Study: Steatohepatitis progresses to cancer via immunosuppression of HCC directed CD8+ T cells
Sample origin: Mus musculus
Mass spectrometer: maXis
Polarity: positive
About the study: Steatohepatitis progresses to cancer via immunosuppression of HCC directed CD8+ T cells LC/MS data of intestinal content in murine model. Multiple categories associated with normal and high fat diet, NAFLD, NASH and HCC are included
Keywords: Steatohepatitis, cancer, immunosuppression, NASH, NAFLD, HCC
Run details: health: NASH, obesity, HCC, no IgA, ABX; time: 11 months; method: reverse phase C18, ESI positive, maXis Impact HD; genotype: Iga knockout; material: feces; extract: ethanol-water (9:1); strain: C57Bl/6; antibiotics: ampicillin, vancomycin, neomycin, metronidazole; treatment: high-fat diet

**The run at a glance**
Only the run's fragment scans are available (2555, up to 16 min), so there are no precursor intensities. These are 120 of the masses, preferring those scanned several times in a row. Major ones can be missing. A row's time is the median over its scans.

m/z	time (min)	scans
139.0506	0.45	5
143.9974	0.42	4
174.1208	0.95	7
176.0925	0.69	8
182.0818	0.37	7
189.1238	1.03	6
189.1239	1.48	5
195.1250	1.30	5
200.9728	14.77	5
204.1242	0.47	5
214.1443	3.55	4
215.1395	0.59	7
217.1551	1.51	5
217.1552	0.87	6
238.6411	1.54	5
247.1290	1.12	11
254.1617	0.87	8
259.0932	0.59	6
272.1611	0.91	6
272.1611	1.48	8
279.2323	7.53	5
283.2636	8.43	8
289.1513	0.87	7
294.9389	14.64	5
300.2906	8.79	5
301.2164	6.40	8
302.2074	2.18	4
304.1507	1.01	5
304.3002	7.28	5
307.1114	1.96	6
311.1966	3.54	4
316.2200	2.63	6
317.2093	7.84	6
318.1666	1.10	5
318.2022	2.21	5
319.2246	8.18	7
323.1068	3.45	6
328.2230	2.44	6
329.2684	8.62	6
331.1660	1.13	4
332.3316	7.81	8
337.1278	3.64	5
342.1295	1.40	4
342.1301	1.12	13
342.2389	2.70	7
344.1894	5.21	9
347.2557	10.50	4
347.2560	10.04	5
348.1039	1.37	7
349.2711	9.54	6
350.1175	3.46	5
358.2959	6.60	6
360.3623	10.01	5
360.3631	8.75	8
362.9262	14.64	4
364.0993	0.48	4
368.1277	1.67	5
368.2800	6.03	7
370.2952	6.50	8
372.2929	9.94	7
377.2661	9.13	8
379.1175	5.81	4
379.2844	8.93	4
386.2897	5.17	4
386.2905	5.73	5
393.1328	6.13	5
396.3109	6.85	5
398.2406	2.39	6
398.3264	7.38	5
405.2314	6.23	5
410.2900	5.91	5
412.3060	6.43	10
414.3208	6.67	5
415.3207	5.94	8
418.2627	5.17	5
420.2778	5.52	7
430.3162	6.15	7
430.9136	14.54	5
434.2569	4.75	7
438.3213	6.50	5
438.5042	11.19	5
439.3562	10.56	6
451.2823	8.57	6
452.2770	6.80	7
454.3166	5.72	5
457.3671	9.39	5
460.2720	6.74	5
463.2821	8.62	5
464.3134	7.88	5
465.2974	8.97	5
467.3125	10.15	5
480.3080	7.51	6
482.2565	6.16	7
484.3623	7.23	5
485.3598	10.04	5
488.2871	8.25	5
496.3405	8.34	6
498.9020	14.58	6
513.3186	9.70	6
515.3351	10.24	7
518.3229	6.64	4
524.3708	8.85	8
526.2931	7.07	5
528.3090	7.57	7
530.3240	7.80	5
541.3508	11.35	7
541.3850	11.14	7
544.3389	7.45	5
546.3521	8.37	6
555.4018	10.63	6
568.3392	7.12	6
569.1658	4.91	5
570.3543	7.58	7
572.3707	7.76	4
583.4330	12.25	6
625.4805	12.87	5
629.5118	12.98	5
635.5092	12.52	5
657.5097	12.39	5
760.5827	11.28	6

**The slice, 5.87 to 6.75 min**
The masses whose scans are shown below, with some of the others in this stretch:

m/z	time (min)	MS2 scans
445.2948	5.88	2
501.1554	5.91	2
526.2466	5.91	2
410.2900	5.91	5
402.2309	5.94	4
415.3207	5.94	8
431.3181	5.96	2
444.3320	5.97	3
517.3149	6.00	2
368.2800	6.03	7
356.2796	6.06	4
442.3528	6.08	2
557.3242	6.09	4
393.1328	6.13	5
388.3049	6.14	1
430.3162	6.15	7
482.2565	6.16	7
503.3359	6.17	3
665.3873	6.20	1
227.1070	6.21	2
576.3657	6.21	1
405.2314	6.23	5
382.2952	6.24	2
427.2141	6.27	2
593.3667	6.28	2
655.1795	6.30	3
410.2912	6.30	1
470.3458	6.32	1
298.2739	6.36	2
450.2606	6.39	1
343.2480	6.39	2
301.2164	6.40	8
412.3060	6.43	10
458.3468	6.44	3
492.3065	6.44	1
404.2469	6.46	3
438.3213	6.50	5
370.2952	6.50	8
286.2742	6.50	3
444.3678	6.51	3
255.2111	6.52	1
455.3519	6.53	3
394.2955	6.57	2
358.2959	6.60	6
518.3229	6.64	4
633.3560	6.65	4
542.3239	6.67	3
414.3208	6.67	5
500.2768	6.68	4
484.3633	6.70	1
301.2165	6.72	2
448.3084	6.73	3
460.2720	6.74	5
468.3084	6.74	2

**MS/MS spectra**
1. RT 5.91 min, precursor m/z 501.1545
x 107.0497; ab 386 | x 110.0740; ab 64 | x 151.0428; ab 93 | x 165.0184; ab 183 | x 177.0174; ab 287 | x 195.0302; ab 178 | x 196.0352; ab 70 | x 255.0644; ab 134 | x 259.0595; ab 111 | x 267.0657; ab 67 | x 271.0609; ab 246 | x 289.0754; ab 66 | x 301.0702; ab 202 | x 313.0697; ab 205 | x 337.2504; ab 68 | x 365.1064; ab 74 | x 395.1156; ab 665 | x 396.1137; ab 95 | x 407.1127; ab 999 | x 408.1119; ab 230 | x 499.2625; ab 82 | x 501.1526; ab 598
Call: Likely formula C29H24O8 ([M+H]+, ion C29H25O8+). Estimated probability 0.92.
Candidates for C29H24O8 [M+H]+, with the chance of each:
gericudranin D, O=C1c2c(O)c(Cc3ccc(O)cc3)c(O)c(Cc3ccc(O)cc3)c2OC(c2ccc(O)cc2)C1O 0.13
something else 0.87
Peak formulas, by exact mass:
m/z 501.1526 precursor
m/z 407.1127 C23H19O7+ (loss of C6H6O)
m/z 395.1156 C22H19O7+
m/z 313.0697 C17H13O6+
m/z 301.0702 C16H13O6+
m/z 271.0609 C15H11O5+
m/z 267.0657 C16H11O4+
m/z 259.0595 C14H11O5+
m/z 255.0644 C15H11O4+
m/z 195.0302 C9H7O5+
m/z 177.0174 C9H5O4+
m/z 165.0184 C8H5O4+
m/z 107.0497 C7H7O+

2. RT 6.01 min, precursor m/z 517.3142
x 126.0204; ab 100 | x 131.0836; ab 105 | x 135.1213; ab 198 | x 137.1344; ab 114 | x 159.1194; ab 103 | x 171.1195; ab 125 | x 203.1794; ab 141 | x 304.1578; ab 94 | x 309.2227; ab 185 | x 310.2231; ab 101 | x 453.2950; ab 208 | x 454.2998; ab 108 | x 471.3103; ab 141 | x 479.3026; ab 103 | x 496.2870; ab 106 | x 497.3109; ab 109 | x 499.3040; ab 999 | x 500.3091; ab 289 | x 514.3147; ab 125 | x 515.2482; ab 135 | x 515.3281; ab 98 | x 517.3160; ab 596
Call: Best ion formula, uncertain: C30H45O7+. A better scan would help confirm this.

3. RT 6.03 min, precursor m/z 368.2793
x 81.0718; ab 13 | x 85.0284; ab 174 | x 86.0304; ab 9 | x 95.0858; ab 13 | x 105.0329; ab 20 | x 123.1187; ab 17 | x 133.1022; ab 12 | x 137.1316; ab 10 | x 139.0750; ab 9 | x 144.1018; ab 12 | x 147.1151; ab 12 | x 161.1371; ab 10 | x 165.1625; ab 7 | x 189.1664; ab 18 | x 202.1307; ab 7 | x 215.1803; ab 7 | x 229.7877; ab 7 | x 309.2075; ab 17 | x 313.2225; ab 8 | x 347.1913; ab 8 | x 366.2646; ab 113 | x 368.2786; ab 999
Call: CAR 14:2, C21H37NO4, [M+H]+; acylcarnitine by its class-specific fragments.
Peak formulas, by exact mass:
m/z 368.2786 precursor
m/z 309.2075 C18H29O4+ (loss of C3H9N)
m/z 165.1625 C12H21+
m/z 144.1018 C7H14NO2+
m/z 139.0750 C8H11O2+
m/z 137.1316 C10H17+
m/z 133.1022 C10H13+
m/z 105.0329 C7H5O+
m/z 95.0858 C7H11+
m/z 85.0284 C4H5O2+

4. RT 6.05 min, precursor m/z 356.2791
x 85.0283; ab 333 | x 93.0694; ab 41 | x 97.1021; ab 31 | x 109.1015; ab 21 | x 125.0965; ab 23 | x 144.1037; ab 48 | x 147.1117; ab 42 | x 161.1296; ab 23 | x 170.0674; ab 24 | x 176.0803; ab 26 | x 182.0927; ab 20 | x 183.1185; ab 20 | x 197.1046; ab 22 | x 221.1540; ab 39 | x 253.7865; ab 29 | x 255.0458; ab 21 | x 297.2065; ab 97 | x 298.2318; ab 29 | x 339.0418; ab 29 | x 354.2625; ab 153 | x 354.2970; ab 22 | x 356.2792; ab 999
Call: acylcarnitine; CAR 13:1; C20H37NO4; [M+H]+.
Peak formulas, by exact mass:
m/z 356.2792 precursor
m/z 297.2065 C17H29O4+ (loss of C3H9N)
m/z 183.1185 C14H15+
m/z 125.0965 C8H13O+
m/z 109.1015 C8H13+
m/z 97.1021 C7H13+
m/z 93.0694 C7H9+
m/z 85.0283 C4H5O2+

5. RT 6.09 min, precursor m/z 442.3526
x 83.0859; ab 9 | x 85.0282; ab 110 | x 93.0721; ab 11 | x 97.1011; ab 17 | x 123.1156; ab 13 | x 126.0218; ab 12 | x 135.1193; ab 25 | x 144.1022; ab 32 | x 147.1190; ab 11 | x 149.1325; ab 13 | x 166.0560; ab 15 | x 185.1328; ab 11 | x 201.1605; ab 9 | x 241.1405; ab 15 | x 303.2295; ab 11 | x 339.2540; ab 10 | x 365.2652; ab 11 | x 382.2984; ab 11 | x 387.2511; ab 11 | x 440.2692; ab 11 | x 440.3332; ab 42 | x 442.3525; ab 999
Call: Level 3: CAR 18:1;O | C25H47NO5 | [M+H]+.
Peak formulas, by exact mass:
m/z 442.3525 precursor
m/z 382.2984 C22H40NO4+ (loss of C3H8O)
m/z 339.2540 C20H35O4+
m/z 185.1328 C14H17+
m/z 149.1325 C11H17+
m/z 144.1022 C7H14NO2+
m/z 123.1156 C9H15+
m/z 97.1011 C7H13+
m/z 85.0282 C4H5O2+
m/z 83.0859 C6H11+

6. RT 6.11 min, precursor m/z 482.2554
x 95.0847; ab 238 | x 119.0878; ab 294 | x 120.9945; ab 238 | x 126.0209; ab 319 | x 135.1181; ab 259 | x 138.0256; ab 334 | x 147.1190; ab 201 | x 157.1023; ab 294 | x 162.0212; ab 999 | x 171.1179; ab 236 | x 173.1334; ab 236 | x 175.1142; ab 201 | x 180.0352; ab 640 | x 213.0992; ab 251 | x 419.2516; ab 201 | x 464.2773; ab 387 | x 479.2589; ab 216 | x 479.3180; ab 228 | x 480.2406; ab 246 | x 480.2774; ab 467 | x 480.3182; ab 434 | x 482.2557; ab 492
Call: Small ions: 173.1334 C13H17+, 171.1179 C13H15+, 157.1023 C12H13+, 135.1181 C10H15+.

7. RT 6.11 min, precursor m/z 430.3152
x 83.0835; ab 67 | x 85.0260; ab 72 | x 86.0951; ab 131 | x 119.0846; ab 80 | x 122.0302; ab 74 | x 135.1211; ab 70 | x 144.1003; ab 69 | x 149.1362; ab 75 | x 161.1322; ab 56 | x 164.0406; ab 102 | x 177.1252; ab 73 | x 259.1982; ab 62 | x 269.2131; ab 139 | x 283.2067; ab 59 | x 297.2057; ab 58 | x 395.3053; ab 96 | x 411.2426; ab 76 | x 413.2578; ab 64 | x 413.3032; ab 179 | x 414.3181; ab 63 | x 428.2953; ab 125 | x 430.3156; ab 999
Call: Small ions: 86.0951 C5H12N+.

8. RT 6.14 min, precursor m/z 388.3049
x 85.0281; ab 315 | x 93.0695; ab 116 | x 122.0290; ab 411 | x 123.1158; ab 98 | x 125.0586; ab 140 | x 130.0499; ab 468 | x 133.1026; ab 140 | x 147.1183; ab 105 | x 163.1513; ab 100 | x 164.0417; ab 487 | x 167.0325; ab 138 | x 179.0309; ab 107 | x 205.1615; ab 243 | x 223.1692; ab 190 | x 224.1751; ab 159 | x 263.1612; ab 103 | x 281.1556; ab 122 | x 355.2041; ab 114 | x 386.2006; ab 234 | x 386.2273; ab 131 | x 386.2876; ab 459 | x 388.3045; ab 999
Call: Small ions: 130.0499 C5H8NO3+.

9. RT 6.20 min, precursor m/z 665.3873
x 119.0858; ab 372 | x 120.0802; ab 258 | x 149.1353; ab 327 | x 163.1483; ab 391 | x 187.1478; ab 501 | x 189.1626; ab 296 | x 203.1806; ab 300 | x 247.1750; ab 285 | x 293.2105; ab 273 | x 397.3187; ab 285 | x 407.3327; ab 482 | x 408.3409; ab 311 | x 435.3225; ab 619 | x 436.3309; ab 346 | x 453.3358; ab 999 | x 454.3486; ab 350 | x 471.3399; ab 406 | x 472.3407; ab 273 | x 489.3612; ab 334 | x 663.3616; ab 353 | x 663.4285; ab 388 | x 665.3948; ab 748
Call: Small ions: 163.1483 C12H19+, 119.0858 C9H11+.

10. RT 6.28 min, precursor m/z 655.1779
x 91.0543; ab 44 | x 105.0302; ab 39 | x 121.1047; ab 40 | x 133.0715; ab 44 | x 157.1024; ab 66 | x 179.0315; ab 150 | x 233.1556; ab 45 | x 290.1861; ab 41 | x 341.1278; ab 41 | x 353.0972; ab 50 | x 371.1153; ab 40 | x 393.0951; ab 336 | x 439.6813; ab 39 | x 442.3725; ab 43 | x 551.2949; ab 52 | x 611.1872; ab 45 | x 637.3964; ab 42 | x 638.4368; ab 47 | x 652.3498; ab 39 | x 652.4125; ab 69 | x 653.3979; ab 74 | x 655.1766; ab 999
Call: Mass differences fit CO2 to 611.1872. Small ions: 157.1024 C12H13+, 91.0543 C7H7+.

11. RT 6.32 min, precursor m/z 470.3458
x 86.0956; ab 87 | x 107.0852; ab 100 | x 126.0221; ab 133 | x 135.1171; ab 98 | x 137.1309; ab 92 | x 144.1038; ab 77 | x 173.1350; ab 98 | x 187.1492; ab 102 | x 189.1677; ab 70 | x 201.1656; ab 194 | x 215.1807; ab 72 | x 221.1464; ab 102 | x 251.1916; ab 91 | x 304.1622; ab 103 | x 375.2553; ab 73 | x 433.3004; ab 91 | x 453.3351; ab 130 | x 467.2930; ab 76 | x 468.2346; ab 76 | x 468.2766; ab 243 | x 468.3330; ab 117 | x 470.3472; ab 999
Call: Small ions: 135.1171 C10H15+, 86.0956 C5H12N+.

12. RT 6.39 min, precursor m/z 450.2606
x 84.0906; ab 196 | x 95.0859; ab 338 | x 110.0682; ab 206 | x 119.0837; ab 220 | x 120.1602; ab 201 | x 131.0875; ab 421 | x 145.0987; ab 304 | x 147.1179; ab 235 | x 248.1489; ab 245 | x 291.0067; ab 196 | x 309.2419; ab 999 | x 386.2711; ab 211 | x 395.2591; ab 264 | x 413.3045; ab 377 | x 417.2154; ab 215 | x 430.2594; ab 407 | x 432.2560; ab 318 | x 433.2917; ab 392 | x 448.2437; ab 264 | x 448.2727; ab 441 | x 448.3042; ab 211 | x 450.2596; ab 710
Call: Best ion formula, uncertain: C23H41KNO5+. Another ion of the same compound would help confirm this.

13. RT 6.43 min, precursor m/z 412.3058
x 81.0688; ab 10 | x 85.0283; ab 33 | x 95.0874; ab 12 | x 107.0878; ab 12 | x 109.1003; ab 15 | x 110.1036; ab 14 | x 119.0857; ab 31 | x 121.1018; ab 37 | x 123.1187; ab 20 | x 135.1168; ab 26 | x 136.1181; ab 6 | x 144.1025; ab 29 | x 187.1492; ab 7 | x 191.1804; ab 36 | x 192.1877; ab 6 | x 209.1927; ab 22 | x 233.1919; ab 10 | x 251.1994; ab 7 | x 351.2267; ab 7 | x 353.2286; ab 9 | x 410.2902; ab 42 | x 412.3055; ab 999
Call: CAR 16:2;O, C23H41NO5, [M+H]+; acylcarnitine by its class-specific fragments.
Peak formulas, by exact mass:
m/z 412.3055 precursor
m/z 251.1994 C16H27O2+
m/z 233.1919 C16H25O+
m/z 191.1804 C14H23+
m/z 187.1492 C14H19+
m/z 144.1025 C7H14NO2+
m/z 135.1168 C10H15+
m/z 121.1018 C9H13+
m/z 119.0857 C9H11+
m/z 109.1003 C8H13+
m/z 85.0283 C4H5O2+
m/z 81.0688 C6H9+

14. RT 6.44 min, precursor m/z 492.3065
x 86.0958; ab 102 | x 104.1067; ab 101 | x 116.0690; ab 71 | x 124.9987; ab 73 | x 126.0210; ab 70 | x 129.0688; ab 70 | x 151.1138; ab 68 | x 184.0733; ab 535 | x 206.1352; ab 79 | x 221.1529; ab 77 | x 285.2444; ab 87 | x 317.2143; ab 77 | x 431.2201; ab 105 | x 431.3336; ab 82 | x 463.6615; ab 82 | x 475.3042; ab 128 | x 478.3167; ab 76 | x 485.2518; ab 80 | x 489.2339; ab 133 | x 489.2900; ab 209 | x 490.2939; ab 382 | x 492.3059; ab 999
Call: Fragments are those of a lysophosphatidylcholine. Mass fits LPC 16:2, C24H46NO7P, as [M+H]+. The chain is known only by its carbons and double bonds.
Peak formulas, by exact mass:
m/z 492.3059 precursor
m/z 285.2444 C17H33O3+
m/z 221.1529 C14H21O2+
m/z 184.0733 C5H15NO4P+
m/z 129.0688 C10H9+
m/z 124.9987 C2H6O4P+
m/z 104.1067 C5H14NO+
m/z 86.0958 C5H12N+

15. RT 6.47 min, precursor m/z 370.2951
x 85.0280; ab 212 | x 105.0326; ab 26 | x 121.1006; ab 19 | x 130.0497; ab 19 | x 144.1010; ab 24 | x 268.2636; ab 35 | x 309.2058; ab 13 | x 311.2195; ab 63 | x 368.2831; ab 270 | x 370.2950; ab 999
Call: CAR 14:1, C21H39NO4, [M+H]+; acylcarnitine by its class-specific fragments.
Peak formulas, by exact mass:
m/z 370.2950 precursor
m/z 311.2195 C18H31O4+ (loss of C3H9N)
m/z 268.2636 C17H34NO+
m/z 144.1010 C7H14NO2+
m/z 130.0497 C5H8NO3+
m/z 121.1006 C9H13+
m/z 105.0326 C7H5O+
m/z 85.0280 C4H5O2+

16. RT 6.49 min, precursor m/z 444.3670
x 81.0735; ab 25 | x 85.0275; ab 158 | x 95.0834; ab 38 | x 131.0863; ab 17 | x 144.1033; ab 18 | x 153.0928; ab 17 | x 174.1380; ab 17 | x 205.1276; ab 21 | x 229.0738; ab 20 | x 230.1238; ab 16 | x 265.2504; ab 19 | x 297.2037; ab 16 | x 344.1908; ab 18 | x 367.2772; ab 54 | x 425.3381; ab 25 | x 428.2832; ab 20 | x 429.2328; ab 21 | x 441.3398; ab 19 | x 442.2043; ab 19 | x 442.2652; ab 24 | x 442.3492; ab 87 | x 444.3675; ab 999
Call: Level 3: CAR 18:0;O | C25H49NO5 | [M+H]+.
Peak formulas, by exact mass:
m/z 444.3675 precursor
m/z 144.1033 C7H14NO2+
m/z 131.0863 C10H11+
m/z 85.0275 C4H5O2+

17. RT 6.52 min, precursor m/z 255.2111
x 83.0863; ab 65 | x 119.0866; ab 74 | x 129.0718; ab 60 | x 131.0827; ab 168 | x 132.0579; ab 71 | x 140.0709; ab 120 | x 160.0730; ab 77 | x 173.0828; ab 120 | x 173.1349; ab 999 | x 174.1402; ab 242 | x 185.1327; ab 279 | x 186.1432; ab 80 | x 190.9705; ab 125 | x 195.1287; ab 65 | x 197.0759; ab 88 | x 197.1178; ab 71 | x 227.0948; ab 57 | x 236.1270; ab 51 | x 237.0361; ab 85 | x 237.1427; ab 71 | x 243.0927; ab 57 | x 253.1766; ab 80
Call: Composition C19H27+; not identified further. A better scan would help confirm this. Much of the strong signal is not assigned to this ion.

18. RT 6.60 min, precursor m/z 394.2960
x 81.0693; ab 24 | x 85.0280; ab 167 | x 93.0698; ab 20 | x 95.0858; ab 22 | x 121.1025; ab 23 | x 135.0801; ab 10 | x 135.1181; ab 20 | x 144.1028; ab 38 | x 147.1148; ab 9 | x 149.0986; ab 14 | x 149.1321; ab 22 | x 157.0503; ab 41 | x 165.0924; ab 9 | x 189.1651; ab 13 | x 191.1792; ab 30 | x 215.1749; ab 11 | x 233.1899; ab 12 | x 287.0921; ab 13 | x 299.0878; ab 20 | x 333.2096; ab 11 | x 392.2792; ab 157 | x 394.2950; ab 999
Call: Composition C23H40NO4+; not identified further. Estimated probability 1.00.
Peak formulas, by exact mass:
m/z 394.2950 precursor
m/z 233.1899 C16H25O+
m/z 191.1792 C14H23+
m/z 189.1651 C14H21+
m/z 165.0924 C10H13O2+
m/z 157.0503 C7H9O4+
m/z 149.1321 C11H17+
m/z 144.1028 C7H14NO2+
m/z 135.1181 C10H15+
m/z 135.0801 C9H11O+
m/z 121.1025 C9H13+
m/z 95.0858 C7H11+
m/z 93.0698 C7H9+
m/z 85.0280 C4H5O2+
m/z 81.0693 C6H9+

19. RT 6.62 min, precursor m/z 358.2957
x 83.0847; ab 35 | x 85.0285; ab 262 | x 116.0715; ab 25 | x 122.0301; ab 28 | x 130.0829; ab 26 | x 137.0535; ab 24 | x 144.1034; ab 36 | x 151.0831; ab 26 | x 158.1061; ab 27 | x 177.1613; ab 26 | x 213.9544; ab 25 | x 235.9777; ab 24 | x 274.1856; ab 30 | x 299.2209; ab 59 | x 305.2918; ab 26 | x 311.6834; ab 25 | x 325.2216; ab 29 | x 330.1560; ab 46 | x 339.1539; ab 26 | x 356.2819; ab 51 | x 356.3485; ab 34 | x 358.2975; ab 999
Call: Level 3: CAR 13:0 | C20H39NO4 | [M+H]+.
Peak formulas, by exact mass:
m/z 358.2975 precursor
m/z 299.2209 C17H31O4+ (loss of C3H9N)
m/z 144.1034 C7H14NO2+
m/z 116.0715 C5H10NO2+
m/z 85.0285 C4H5O2+
m/z 83.0847 C6H11+

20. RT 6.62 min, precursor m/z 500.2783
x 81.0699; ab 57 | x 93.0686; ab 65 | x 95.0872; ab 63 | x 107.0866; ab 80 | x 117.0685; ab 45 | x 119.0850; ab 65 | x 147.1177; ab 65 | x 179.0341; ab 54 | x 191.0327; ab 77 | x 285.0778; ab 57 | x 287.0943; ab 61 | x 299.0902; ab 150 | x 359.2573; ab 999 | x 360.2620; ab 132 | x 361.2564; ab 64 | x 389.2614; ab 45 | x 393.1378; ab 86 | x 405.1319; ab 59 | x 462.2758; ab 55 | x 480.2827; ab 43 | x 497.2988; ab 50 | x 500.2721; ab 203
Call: Lipid: LPE 20:5 (C25H42NO7P, [M+H]+).
Peak formulas, by exact mass:
m/z 500.2721 precursor
m/z 359.2573 C23H35O3+
m/z 179.0341 C9H7O4+
m/z 147.1177 C11H15+
m/z 119.0850 C9H11+
m/z 107.0866 C8H11+
m/z 93.0686 C7H9+
m/z 81.0699 C6H9+

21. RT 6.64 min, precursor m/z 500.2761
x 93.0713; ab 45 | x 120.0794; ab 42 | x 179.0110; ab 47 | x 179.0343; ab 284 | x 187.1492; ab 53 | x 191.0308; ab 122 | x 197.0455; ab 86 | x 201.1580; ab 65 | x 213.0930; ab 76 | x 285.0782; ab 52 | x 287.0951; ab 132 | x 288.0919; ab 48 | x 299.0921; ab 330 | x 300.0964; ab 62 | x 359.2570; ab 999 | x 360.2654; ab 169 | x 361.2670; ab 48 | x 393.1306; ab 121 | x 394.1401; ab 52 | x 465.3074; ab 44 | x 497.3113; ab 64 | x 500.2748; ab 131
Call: Level 3: LPE 20:5 | C25H42NO7P | [M+H]+. Double-bond position and branching are not determined.
Peak formulas, by exact mass:
m/z 500.2748 precursor
m/z 360.2654 C19H39NO3P+
m/z 359.2570 C23H35O3+
m/z 213.0930 C14H13O2+
m/z 191.0308 C3H12O7P+
m/z 187.1492 C14H19+
m/z 179.0343 C9H7O4+
m/z 179.0110 C5H8O5P+
m/z 93.0713 C7H9+

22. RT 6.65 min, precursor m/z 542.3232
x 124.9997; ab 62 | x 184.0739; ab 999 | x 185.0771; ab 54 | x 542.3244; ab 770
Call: Composition C28H49NO7P+; not identified further. Estimated probability 1.00.
Peak formulas, by exact mass:
m/z 542.3244 precursor
m/z 184.0739 C5H15NO4P+
m/z 124.9997 C2H6O4P+

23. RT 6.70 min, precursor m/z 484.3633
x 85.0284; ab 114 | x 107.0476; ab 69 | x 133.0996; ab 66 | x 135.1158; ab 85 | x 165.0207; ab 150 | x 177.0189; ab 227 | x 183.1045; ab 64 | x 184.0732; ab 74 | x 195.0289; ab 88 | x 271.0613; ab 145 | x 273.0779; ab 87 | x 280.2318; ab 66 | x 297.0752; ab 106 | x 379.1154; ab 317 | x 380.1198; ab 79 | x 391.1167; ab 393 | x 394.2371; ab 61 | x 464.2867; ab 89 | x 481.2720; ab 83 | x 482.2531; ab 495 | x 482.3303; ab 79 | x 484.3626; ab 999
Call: Small ions: 85.0284 C4H5O2+.

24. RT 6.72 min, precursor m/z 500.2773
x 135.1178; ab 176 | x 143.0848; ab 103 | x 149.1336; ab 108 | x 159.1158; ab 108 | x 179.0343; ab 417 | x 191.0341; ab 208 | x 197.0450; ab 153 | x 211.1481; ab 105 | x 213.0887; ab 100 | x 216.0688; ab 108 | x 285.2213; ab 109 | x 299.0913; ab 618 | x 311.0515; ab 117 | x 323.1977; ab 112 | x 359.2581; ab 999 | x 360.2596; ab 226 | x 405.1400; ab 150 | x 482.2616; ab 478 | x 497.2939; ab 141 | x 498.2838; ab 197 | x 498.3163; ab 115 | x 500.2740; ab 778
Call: Lipid: LPE 20:5 (C25H42NO7P, [M+H]+).
Peak formulas, by exact mass:
m/z 500.2740 precursor
m/z 359.2581 C23H35O3+
m/z 323.1977 C15H32O5P+
m/z 285.2213 C20H29O+
m/z 213.0887 C7H18O5P+
m/z 211.1481 C16H19+
m/z 191.0341 C10H7O4+
m/z 179.0343 C9H7O4+
m/z 159.1158 C12H15+
m/z 149.1336 C11H17+
m/z 143.0848 C11H11+
m/z 135.1178 C10H15+

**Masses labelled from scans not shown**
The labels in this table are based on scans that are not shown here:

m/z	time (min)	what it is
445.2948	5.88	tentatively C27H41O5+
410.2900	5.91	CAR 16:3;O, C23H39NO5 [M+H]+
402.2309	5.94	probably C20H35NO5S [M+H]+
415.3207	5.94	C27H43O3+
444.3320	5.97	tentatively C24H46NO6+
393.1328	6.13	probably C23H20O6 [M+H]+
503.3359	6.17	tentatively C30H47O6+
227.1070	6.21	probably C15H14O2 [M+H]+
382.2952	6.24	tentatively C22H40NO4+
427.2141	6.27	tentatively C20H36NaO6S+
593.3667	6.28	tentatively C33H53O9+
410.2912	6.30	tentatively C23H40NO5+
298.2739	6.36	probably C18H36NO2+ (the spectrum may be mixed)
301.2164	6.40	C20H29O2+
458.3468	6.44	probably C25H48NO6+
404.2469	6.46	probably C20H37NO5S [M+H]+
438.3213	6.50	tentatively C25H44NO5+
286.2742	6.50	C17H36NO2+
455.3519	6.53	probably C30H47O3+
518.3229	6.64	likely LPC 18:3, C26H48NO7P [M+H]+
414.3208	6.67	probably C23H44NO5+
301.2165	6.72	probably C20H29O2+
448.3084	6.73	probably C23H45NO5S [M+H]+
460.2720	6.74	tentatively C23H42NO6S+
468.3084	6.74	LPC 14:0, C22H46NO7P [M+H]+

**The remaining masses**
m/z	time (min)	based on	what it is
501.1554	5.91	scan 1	probably C29H24O8 [M+H]+
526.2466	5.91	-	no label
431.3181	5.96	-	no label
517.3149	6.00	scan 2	tentatively C30H45O7+
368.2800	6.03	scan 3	CAR 14:2, C21H37NO4 [M+H]+
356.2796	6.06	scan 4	CAR 13:1, C20H37NO4 [M+H]+
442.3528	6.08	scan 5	CAR 18:1;O, C25H47NO5 [M+H]+
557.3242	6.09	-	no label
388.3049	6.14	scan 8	no label
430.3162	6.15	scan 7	no label
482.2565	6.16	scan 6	no label
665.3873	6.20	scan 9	no label
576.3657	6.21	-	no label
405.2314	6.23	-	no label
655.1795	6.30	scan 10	no label
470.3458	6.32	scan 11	no label
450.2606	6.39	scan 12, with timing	probably [M+K]+ of the molecule that gives 412.3060 (CAR 16:2;O)
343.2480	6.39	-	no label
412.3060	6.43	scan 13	CAR 16:2;O, C23H41NO5 [M+H]+
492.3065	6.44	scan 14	LPC 16:2, C24H46NO7P [M+H]+
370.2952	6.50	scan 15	CAR 14:1, C21H39NO4 [M+H]+
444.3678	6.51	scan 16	CAR 18:0;O, C25H49NO5 [M+H]+
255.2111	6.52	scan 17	probably C19H27+ (the spectrum may be mixed)
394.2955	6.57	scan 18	C23H40NO4+
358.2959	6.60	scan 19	CAR 13:0, C20H39NO4 [M+H]+
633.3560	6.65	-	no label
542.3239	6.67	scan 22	C28H49NO7P+
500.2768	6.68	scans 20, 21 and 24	LPE 20:5, C25H42NO7P [M+H]+
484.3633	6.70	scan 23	no label

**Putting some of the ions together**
- At 6.43 min, 2 masses probably come from one molecule, CAR 16:2;O (C23H41NO5): 412.3060 [M+H]+ and 450.2606 [M+K]+.